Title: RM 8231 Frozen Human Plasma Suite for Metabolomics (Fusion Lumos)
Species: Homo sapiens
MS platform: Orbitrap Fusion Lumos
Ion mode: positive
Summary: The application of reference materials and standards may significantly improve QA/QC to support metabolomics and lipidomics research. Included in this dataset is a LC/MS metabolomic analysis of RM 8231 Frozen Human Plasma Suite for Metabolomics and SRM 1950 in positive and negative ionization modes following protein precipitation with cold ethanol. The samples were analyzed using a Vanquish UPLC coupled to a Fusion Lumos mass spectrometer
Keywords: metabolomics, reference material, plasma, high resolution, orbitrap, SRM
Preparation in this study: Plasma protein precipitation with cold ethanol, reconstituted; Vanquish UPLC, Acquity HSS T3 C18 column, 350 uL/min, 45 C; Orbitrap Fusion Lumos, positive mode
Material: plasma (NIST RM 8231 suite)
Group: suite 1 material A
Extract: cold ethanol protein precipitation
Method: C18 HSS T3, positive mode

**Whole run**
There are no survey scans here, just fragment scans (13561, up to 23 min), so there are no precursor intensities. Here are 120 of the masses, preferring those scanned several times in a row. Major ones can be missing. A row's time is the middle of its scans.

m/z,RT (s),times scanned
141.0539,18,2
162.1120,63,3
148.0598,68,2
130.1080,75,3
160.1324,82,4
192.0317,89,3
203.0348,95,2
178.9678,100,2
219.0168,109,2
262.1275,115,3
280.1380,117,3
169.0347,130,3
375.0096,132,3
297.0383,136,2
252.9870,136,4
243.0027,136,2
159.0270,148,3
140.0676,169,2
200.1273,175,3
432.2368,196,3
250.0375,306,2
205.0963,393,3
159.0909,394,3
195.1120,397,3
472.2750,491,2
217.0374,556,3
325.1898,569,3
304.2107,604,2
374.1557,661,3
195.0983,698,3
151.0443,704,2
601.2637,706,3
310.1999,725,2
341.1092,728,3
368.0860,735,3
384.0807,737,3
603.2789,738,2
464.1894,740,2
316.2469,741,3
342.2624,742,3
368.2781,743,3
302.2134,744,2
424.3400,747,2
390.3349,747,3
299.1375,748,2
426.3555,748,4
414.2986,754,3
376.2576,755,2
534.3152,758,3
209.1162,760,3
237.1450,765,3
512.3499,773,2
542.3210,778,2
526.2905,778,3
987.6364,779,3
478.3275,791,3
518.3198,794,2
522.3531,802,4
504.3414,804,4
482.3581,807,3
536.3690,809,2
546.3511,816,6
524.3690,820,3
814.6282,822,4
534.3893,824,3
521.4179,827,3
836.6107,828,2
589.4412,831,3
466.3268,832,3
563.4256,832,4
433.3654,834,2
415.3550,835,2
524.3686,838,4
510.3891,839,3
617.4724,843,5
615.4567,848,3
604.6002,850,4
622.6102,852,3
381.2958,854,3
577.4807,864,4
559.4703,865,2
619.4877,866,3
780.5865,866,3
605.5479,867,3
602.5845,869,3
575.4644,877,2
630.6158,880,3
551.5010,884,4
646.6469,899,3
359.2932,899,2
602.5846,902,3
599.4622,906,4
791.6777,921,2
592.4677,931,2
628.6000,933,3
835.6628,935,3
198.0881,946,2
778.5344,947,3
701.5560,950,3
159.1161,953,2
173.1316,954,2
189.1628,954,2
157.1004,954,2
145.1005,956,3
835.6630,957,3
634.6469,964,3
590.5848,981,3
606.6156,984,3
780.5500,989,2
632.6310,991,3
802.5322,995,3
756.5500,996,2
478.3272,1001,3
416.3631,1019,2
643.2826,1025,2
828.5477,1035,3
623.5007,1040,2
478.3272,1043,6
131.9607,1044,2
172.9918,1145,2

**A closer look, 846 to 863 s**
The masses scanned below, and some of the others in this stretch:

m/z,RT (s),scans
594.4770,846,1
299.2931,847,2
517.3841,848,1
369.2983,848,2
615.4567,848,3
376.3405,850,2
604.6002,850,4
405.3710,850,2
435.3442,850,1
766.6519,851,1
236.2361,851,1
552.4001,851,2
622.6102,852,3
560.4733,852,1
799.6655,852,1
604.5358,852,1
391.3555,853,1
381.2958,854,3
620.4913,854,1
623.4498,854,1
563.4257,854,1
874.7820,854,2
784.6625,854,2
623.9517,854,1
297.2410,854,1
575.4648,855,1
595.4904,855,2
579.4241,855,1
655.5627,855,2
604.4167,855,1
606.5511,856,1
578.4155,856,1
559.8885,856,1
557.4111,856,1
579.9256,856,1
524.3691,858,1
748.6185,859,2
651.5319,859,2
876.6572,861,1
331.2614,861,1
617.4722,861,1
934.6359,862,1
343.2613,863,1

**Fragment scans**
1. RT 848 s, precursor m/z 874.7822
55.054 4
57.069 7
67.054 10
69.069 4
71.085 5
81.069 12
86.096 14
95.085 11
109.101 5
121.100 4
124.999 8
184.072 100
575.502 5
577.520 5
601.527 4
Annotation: By mass alone: 95.085 C7H11+, 86.096 C5H12N+, 81.069 C6H9+, 67.054 C5H7+, 57.069 C4H9+.

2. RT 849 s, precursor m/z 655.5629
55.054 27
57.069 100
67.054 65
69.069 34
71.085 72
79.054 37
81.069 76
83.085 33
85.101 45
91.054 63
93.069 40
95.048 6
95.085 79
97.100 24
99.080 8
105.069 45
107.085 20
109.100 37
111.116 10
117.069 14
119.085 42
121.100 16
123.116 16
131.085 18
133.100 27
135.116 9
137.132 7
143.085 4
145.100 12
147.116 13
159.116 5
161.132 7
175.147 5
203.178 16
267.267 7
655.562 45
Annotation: Best ion formula, uncertain: C43H75O4+.

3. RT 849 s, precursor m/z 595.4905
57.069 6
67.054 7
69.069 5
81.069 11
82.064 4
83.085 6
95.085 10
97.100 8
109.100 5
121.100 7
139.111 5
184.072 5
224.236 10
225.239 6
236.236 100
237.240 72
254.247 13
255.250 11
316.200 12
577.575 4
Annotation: Best ion formula, uncertain: C36H67O6+. This scan alone may not settle the call. Much of the strong signal is not assigned to this ion.

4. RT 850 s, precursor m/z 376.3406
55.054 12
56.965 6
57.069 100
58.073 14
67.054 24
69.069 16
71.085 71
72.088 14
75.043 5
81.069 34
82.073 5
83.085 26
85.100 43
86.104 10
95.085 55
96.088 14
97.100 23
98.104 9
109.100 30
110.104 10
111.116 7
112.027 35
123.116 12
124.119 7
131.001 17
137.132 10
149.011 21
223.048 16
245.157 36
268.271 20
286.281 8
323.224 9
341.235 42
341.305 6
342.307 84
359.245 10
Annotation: Probably MG 18:0, C21H42O4, as [M+NH4]+. Estimated probability 0.88.

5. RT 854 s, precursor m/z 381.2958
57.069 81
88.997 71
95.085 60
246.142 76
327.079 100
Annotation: Appears at about the same time as scan 4, and together they fit one molecule, C21H42O4, as [M+NH4]+ there and [M+Na]+ here. The ion is then C21H42NaO4+.

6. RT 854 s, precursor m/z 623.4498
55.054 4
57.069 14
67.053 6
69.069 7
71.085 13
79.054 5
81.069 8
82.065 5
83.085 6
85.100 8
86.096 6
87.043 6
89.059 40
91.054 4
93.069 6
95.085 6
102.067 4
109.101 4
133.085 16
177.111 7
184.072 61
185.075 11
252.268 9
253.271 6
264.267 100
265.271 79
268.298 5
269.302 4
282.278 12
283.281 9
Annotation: By mass alone: 133.085 C6H13O3+, 89.059 C4H9O2+, 85.100 C6H13+, 71.085 C5H11+, 57.069 C4H9+. Often a marker: 133.085 (polyethylene glycol unit), 89.059 (polyethylene glycol unit); isomers are possible.

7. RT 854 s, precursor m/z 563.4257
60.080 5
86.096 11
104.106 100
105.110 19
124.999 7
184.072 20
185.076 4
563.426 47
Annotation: By mass alone: 104.106 C5H14NO+, 86.096 C5H12N+, 60.080 C3H10N+. Often a marker: 104.106 (choline); isomers are possible.

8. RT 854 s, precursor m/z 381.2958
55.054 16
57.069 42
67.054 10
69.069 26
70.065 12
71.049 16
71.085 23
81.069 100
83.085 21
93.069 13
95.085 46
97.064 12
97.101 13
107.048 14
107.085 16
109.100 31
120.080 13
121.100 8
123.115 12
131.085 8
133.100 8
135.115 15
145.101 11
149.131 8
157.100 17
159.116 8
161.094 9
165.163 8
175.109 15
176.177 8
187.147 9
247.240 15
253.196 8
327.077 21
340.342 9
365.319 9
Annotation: Appears at about the same time as scan 4, and the two masses fit one molecule, C21H42O4, as [M+NH4]+ there and [M+Na]+ here. From this scan alone: By mass alone: 109.100 C8H13+, 95.085 C7H11+, 81.069 C6H9+, 69.069 C5H9+, 57.069 C4H9+.

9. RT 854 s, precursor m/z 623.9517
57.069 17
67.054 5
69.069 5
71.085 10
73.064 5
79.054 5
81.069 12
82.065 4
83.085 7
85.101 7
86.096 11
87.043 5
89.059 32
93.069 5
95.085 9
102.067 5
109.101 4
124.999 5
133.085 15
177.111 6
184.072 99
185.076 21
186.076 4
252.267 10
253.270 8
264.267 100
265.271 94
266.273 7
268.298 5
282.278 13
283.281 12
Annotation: By mass alone: 133.085 C6H13O3+, 89.059 C4H9O2+, 86.096 C5H12N+, 81.069 C6H9+, 57.069 C4H9+. Often a marker: 89.059 (polyethylene glycol unit); isomers are possible.

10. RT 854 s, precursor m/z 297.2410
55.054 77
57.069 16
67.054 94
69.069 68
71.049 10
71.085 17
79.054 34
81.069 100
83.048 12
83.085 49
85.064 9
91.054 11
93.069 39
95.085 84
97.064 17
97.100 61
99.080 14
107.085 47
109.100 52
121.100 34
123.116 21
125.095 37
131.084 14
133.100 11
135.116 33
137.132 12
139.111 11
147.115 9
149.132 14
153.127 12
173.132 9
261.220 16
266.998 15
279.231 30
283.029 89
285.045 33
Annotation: A weak lead: FA 18:1;O2, C18H34O4, [M+H-H2O]+. Estimated probability 0.53.

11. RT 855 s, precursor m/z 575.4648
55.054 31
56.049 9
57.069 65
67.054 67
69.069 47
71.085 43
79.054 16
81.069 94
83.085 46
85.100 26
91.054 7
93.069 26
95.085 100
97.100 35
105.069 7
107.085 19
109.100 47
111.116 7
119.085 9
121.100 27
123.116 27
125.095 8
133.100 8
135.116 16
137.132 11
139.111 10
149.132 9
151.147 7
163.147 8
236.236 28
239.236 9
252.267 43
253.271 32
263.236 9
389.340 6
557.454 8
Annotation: Best ion formula, uncertain: C36H63O5+.

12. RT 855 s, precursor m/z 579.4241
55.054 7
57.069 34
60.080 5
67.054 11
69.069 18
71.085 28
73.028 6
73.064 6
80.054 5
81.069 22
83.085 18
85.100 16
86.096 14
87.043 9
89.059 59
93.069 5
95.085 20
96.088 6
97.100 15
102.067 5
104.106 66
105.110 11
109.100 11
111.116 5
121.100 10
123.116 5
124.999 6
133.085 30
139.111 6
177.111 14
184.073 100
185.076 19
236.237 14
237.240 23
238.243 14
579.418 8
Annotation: By mass alone: 133.085 C6H13O3+, 104.106 C5H14NO+, 89.059 C4H9O2+, 71.085 C5H11+, 57.069 C4H9+. Often a marker: 133.085 (polyethylene glycol unit), 104.106 (choline), 89.059 (polyethylene glycol unit); isomers are possible.

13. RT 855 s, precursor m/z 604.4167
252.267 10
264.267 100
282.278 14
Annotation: Ranked ion formulas (unconfirmed): C35H58NO7+ 0.37.

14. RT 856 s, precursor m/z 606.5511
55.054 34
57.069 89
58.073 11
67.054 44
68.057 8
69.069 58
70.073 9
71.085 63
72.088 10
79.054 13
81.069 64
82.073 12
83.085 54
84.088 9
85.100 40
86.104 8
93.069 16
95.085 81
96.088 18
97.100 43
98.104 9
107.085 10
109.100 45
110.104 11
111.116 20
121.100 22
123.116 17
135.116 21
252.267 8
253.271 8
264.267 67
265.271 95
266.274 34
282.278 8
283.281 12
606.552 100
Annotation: By mass alone: 95.085 C7H11+, 81.069 C6H9+, 71.085 C5H11+, 69.069 C5H9+, 57.069 C4H9+.

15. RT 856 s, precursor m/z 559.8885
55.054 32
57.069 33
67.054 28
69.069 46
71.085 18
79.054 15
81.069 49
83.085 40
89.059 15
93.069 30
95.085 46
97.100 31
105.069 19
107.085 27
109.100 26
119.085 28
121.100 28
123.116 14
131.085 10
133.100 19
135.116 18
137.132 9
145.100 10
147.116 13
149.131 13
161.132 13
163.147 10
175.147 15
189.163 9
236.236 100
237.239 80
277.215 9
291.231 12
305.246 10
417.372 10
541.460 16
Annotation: By mass alone: 95.085 C7H11+, 83.085 C6H11+, 81.069 C6H9+, 69.069 C5H9+, 57.069 C4H9+.

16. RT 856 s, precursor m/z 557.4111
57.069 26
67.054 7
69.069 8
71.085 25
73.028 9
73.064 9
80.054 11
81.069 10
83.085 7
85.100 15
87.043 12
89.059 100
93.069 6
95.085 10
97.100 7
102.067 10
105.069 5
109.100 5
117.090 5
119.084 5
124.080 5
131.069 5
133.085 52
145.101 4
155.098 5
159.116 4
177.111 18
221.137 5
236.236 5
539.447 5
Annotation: By mass alone: 133.085 C6H13O3+, 89.059 C4H9O2+, 85.100 C6H13+, 71.085 C5H11+, 57.069 C4H9+. Often a marker: 133.085 (polyethylene glycol unit), 89.059 (polyethylene glycol unit); isomers are possible.

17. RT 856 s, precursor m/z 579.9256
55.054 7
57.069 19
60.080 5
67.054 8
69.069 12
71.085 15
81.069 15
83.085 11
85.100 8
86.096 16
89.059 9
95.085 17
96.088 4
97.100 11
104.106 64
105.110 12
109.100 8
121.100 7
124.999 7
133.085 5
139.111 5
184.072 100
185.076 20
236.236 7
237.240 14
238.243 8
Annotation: By mass alone: 104.106 C5H14NO+, 95.085 C7H11+, 86.096 C5H12N+, 71.085 C5H11+, 57.069 C4H9+. Often a marker: 104.106 (choline); isomers are possible.

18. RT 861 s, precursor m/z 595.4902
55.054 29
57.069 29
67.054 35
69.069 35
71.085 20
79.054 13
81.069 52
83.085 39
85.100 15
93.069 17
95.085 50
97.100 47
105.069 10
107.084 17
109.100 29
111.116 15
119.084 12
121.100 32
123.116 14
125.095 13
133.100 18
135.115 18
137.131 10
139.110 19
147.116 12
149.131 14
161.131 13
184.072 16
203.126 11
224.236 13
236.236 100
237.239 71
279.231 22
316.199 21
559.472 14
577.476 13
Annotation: Best ion formula, uncertain: C36H67O6+. This scan alone may not settle the call. Estimated probability 0.86.

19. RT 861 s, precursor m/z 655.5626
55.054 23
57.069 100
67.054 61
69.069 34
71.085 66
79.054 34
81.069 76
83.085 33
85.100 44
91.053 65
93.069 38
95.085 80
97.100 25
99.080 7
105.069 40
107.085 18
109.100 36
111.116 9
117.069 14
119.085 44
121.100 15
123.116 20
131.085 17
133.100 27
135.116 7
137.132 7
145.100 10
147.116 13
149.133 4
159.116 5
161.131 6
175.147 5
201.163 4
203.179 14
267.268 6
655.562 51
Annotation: Best ion formula, uncertain: C43H75O4+.

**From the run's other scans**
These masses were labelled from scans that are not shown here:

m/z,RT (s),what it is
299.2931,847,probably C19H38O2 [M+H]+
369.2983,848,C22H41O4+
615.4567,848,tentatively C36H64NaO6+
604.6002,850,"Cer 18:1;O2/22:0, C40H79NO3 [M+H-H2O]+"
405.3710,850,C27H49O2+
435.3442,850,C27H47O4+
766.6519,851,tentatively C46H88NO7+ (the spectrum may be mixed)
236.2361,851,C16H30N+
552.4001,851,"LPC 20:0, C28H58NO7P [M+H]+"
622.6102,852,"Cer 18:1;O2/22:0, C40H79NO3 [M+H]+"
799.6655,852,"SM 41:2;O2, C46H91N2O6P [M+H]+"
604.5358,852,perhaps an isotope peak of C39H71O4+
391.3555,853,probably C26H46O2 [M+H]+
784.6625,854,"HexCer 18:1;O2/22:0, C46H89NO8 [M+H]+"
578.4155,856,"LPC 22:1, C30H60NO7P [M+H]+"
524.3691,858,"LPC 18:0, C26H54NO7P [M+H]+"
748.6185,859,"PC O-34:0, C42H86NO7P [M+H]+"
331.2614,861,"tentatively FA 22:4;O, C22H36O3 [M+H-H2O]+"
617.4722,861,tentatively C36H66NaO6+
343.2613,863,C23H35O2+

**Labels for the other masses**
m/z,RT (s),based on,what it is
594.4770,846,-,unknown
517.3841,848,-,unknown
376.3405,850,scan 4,"likely MG 18:0, C21H42O4 [M+NH4]+"
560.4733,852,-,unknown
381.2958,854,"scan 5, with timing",probably [M+Na]+ of the molecule that gives 376.3405 (likely MG 18:0)
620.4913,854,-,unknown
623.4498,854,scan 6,unknown
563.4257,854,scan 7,unknown
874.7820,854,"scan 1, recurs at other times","unknown (perhaps background, or a peak's tail)"
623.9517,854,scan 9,unknown
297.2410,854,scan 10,"tentatively FA 18:1;O2, C18H34O4 [M+H-H2O]+"
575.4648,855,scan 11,tentatively C36H63O5+
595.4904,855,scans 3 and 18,tentatively C36H67O6+ (the spectrum may be mixed)
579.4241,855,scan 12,unknown
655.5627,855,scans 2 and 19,tentatively C43H75O4+
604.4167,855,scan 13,unknown
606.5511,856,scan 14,unknown
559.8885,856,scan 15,unknown
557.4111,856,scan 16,unknown
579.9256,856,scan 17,unknown
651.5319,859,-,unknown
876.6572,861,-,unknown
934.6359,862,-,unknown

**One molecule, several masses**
- At 850 s, 2 masses probably come from one molecule, likely MG 18:0 (C21H42O4): 376.3405 [M+NH4]+ and 381.2958 [M+Na]+.